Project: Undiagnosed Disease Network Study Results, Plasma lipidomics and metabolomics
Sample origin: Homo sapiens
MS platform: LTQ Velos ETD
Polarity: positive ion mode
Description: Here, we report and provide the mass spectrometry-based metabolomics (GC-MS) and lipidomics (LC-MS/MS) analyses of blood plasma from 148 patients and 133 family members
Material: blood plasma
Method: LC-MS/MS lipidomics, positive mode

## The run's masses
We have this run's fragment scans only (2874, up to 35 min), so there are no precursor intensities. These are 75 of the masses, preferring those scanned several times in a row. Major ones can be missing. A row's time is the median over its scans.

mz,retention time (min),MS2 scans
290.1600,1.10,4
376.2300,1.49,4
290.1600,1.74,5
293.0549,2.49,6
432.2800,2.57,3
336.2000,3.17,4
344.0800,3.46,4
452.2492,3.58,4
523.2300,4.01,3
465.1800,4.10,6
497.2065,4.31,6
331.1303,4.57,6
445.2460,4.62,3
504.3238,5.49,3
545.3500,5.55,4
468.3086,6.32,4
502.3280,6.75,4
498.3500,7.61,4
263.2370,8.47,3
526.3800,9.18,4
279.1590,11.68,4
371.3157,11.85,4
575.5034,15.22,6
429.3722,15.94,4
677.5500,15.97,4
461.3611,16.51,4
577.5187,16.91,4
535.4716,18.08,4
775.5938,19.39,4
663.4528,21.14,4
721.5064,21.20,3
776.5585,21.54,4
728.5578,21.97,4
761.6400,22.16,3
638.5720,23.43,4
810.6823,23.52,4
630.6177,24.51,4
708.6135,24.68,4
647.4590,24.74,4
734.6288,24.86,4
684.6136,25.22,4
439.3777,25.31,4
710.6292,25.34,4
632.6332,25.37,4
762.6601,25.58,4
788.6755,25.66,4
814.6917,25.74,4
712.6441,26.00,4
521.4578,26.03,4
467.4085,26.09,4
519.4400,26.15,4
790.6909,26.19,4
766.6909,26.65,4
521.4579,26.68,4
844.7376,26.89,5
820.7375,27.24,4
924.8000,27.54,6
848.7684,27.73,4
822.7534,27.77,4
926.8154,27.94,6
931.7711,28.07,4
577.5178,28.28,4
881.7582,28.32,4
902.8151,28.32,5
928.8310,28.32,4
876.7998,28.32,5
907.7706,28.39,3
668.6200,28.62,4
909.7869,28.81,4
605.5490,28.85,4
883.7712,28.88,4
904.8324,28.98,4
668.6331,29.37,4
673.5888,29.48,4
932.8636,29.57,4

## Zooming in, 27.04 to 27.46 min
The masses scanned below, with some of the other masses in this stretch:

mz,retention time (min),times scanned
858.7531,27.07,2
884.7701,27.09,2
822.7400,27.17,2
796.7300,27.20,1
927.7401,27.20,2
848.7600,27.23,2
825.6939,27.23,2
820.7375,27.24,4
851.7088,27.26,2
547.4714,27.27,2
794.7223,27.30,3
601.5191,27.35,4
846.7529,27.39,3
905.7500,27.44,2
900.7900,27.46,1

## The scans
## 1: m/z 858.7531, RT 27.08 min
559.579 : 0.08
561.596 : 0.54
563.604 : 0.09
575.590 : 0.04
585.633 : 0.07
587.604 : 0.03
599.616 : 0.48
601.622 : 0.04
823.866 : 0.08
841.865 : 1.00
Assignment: Tentative composition C54H100NO6+. This scan alone may not settle the call.

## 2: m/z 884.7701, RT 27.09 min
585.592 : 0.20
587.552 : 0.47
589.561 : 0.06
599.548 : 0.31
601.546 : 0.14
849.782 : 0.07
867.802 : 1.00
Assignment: Tentative composition C56H102NO6+.

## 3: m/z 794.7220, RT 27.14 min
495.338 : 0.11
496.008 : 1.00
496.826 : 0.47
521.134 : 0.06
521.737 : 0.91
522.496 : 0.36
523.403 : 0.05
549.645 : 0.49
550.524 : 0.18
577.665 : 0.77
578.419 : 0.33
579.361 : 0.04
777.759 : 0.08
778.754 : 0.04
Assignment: Tentative composition C49H96NO6+. Much of the strong signal is not assigned to this ion.

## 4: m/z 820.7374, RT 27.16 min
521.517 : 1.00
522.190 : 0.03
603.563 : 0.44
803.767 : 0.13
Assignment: The ion is C51H98NO6+. Likely class: Glycerolipids. This scan alone may not settle the call.

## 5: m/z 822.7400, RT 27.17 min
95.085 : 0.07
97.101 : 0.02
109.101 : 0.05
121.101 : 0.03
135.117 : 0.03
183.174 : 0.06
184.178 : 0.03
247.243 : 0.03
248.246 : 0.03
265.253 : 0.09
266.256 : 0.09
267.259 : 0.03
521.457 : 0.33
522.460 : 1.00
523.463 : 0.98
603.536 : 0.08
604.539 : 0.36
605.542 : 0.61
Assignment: Low-mass fragments fit 109.101 C8H13+, 95.085 C7H11+. No confident formula. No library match.

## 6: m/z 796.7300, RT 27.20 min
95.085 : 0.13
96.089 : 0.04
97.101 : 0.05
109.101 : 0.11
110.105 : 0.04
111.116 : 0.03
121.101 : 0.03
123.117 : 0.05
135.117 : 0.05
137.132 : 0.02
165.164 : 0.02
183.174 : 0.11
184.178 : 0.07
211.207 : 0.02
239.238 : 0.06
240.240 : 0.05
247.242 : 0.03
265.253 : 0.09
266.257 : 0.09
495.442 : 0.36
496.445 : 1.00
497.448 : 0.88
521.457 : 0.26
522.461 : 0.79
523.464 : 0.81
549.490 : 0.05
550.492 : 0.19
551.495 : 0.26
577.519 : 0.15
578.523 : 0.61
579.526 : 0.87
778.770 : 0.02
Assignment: Low-mass fragments fit 123.117 C9H15+, 109.101 C8H13+, 95.085 C7H11+. No confident formula. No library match.

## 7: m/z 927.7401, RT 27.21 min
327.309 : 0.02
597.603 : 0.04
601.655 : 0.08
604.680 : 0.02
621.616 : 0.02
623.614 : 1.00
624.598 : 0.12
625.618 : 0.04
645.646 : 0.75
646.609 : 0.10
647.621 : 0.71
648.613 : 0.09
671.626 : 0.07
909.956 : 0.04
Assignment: Tentative composition C59H100NaO6+. This scan alone may not settle the call.

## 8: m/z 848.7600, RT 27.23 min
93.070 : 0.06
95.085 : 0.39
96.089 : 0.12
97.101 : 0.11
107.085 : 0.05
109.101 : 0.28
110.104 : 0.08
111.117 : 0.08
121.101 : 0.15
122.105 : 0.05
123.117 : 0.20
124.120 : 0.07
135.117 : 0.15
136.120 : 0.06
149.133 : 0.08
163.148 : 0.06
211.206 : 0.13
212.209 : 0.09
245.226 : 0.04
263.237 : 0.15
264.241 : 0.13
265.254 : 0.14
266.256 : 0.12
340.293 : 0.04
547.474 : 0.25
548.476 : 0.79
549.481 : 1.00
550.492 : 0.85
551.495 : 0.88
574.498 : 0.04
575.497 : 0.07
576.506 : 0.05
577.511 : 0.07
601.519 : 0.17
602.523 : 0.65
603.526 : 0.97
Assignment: The ion is C53H100NO6+. What was isolated is the M+2 isotope of that ion.

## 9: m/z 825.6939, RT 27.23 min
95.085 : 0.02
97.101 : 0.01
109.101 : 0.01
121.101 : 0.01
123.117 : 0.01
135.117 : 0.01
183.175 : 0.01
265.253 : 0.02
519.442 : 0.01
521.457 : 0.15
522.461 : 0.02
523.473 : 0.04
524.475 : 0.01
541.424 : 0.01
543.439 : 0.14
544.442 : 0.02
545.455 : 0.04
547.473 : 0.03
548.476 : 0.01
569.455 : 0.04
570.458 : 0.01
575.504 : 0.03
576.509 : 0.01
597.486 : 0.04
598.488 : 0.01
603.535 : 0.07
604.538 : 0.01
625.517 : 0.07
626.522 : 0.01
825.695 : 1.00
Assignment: C51H94NaO6+; most likely C51H94O6 as [M+Na]+. No structure assigned. Likely class: Glycerolipids.
Peak formulas, by exact mass: m/z 95.085 C7H11+; m/z 97.101 C7H13+; m/z 109.101 C8H13+; m/z 123.117 C9H15+; m/z 135.117 C10H15+; m/z 183.175 C12H23O+; m/z 265.253 C18H33O+; m/z 519.442 C33H59O4+; m/z 521.457 C33H61O4+; m/z 523.473 C33H63O4+; m/z 541.424 C33H58NaO4+; m/z 547.473 C35H63O4+; m/z 569.455 C35H62NaO4+; m/z 575.504 C37H67O4+; m/z 597.486 C37H66NaO4+; m/z 603.535 C39H71O4+; m/z 625.517 C39H70NaO4+; m/z 825.695 C51H94NaO6+ precursor

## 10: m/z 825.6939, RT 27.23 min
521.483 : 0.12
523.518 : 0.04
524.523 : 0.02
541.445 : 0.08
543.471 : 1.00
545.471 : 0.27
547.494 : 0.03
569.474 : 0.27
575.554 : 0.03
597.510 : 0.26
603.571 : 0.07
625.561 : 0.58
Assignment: The ion is C51H94NaO6+. This scan alone may not settle the call.

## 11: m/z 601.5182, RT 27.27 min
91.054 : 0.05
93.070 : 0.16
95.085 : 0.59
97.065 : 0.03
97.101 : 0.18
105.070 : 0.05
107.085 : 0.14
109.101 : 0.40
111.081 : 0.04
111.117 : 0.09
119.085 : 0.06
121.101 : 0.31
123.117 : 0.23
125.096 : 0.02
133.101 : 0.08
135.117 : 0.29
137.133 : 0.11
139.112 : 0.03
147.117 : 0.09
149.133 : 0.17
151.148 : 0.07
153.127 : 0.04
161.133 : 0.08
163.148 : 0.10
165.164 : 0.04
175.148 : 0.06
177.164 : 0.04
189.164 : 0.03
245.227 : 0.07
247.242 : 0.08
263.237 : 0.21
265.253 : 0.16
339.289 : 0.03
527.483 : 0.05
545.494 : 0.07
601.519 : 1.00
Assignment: Tentative composition C39H69O4+.
Peak formulas, by exact mass: m/z 91.054 C7H7+; m/z 93.070 C7H9+; m/z 95.085 C7H11+; m/z 97.065 C6H9O+; m/z 97.101 C7H13+; m/z 105.070 C8H9+; m/z 107.085 C8H11+; m/z 109.101 C8H13+; m/z 111.081 C7H11O+; m/z 111.117 C8H15+; m/z 119.085 C9H11+; m/z 121.101 C9H13+; m/z 123.117 C9H15+; m/z 133.101 C10H13+; m/z 135.117 C10H15+; m/z 137.133 C10H17+; m/z 139.112 C9H15O+; m/z 147.117 C11H15+; m/z 149.133 C11H17+; m/z 151.148 C11H19+; m/z 153.127 C10H17O+; m/z 161.133 C12H17+; m/z 163.148 C12H19+; m/z 165.164 C12H21+; m/z 175.148 C13H19+; m/z 177.164 C13H21+; m/z 189.164 C14H21+; m/z 245.227 C18H29+; m/z 247.242 C18H31+; m/z 263.237 C18H31O+; m/z 265.253 C18H33O+; m/z 339.289 C21H39O3+; m/z 527.483 C36H63O2+ (loss of C3H6O2); m/z 545.494 C36H65O3+ (loss of C3H4O); m/z 601.519 C39H69O4+ precursor

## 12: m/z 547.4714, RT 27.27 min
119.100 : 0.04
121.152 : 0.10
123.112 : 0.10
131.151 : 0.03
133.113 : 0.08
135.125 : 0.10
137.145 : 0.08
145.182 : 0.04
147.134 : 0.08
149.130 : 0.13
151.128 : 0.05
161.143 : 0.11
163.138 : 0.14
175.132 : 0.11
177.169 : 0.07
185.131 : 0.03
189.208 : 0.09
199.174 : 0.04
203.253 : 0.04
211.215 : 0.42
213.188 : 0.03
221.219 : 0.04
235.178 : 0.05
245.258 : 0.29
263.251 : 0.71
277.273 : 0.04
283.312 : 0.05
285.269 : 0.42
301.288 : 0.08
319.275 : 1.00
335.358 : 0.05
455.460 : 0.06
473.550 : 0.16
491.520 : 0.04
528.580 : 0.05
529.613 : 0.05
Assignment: The ion is C35H63O4+. This scan alone may not settle the call. Much of the strong signal is not assigned to this ion.

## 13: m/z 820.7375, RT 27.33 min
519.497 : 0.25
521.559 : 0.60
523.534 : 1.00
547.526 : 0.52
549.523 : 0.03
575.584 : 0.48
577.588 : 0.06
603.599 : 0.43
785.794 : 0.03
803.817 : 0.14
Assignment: Elutes with scan 9, and the two masses fit one molecule, C51H94O6, as [M+Na]+ there and [M+NH4]+ here. So this ion is probably C51H98NO6+.

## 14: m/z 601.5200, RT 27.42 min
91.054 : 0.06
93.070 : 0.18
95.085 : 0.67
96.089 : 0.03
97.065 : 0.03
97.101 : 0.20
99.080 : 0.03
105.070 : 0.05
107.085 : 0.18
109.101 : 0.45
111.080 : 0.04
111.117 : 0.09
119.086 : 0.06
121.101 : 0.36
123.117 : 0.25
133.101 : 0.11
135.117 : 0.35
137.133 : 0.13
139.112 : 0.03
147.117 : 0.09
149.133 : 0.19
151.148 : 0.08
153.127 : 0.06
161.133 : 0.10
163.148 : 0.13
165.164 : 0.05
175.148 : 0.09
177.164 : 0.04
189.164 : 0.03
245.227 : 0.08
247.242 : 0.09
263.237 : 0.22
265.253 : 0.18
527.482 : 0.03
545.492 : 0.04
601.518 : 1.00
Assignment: C39H69O4+; most likely C39H70O5 as [M+H-H2O]+. No structure assigned.
Peak formulas, by exact mass: m/z 91.054 C7H7+; m/z 93.070 C7H9+; m/z 95.085 C7H11+; m/z 97.065 C6H9O+; m/z 97.101 C7H13+; m/z 99.080 C6H11O+; m/z 105.070 C8H9+; m/z 107.085 C8H11+; m/z 109.101 C8H13+; m/z 111.080 C7H11O+; m/z 111.117 C8H15+; m/z 119.086 C9H11+; m/z 121.101 C9H13+; m/z 123.117 C9H15+; m/z 133.101 C10H13+; m/z 135.117 C10H15+; m/z 137.133 C10H17+; m/z 139.112 C9H15O+; m/z 147.117 C11H15+; m/z 149.133 C11H17+; m/z 151.148 C11H19+; m/z 153.127 C10H17O+; m/z 161.133 C12H17+; m/z 163.148 C12H19+; m/z 165.164 C12H21+; m/z 175.148 C13H19+; m/z 177.164 C13H21+; m/z 189.164 C14H21+; m/z 245.227 C18H29+; m/z 247.242 C18H31+; m/z 263.237 C18H31O+; m/z 265.253 C18H33O+; m/z 527.482 C36H63O2+ (loss of C3H6O2); m/z 545.492 C36H65O3+ (loss of C3H4O); m/z 601.518 C39H69O4+ precursor

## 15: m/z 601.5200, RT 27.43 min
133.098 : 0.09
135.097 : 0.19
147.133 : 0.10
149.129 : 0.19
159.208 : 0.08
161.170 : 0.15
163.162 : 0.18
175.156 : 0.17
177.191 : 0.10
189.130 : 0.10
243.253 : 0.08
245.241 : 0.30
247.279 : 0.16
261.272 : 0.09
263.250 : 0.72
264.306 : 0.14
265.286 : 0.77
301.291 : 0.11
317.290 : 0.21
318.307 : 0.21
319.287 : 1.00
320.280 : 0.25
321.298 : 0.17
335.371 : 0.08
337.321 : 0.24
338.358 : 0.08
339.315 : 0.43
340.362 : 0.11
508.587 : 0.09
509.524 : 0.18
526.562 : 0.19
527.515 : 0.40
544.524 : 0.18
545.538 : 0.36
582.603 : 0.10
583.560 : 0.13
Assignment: Tentative composition C39H69O4+. This scan alone may not settle the call.

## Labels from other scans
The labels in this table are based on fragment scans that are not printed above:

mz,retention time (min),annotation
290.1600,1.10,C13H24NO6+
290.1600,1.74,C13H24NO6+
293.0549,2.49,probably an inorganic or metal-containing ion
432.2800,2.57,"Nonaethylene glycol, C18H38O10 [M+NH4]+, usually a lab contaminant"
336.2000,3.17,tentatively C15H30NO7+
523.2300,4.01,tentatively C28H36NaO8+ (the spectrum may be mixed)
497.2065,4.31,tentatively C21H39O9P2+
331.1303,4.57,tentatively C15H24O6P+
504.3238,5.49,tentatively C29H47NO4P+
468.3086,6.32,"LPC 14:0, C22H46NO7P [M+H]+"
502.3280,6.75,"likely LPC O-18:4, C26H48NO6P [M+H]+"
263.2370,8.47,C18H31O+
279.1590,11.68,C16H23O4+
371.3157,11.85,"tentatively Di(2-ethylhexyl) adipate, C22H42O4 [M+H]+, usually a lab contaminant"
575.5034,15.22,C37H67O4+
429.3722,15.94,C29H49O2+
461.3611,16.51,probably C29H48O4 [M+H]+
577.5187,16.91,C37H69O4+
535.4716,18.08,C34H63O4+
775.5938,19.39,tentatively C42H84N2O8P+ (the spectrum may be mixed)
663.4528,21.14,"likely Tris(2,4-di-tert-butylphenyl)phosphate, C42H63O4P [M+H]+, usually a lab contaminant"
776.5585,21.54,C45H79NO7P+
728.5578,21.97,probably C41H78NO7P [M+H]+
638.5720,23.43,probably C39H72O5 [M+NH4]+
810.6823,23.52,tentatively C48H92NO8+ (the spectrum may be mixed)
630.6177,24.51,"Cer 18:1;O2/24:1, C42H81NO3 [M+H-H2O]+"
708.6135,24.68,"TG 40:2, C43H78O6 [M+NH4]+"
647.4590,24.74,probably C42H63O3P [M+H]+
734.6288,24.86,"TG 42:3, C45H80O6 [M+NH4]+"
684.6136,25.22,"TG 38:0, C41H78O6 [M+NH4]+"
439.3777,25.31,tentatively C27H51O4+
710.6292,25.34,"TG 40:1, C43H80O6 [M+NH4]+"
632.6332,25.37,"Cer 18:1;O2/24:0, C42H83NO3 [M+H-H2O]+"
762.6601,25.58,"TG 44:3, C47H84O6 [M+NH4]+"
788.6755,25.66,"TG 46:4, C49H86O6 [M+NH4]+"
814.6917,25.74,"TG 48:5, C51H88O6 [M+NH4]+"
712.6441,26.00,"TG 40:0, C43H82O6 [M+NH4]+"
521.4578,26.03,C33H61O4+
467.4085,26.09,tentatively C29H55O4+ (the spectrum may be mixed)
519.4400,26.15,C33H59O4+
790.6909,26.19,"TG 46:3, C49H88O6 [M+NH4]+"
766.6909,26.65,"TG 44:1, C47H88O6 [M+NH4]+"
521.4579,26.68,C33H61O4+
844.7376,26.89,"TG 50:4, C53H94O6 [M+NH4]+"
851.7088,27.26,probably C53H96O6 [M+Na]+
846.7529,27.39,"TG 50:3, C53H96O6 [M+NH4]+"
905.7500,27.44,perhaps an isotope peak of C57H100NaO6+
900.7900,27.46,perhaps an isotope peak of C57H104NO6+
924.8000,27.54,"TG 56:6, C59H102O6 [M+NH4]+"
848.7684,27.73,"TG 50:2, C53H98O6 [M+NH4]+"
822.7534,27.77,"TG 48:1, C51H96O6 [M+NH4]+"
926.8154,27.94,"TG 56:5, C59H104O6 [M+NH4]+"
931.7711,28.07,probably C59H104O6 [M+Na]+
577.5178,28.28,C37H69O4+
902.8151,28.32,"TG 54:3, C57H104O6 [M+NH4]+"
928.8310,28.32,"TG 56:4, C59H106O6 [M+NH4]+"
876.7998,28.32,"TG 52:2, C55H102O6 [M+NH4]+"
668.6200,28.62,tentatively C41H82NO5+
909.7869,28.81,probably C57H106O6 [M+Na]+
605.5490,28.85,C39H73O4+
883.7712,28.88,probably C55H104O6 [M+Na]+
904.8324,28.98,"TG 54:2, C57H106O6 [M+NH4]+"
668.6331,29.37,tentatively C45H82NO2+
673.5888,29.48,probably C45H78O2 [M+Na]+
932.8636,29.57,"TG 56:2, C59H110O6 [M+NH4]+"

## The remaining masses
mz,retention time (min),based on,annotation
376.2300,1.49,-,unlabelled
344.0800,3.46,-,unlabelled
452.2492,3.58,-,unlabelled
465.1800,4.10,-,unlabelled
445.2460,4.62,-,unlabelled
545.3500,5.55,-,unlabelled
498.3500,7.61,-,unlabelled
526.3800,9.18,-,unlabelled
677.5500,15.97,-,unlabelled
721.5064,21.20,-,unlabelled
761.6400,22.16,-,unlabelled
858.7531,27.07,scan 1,tentatively C54H100NO6+
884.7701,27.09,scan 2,tentatively C56H102NO6+
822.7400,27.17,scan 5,unlabelled
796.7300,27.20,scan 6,unlabelled
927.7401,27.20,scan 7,tentatively C59H100NaO6+
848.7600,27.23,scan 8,perhaps an isotope peak of C53H100NO6+
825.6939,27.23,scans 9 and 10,probably C51H94O6 [M+Na]+
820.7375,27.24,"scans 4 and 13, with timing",probably [M+NH4]+ of the molecule that gives 825.6939 (C51H94O6)
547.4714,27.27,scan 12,probably C35H63O4+ (the spectrum may be mixed)
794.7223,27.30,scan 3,tentatively C49H96NO6+ (the spectrum may be mixed)
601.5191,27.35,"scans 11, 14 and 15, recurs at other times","probably C39H70O5 [M+H-H2O]+ (perhaps background, or a peak's tail)"
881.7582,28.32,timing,probably [M+Na]+ of the molecule that gives 876.7998 (TG 52:2)
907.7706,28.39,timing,probably [M+Na]+ of the molecule that gives 902.8151 (TG 54:3)

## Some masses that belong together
- At 27.23 min, 2 masses probably come from one molecule, C51H94O6: 825.6939 [M+Na]+ and 820.7375 [M+NH4]+.
- At 28.32 min, 2 masses probably come from one molecule, TG 54:3 (C57H104O6): 902.8151 [M+NH4]+ and 907.7706 [M+Na]+.
- At 28.32 min, 2 masses probably come from one molecule, TG 52:2 (C55H102O6): 876.7998 [M+NH4]+ and 881.7582 [M+Na]+.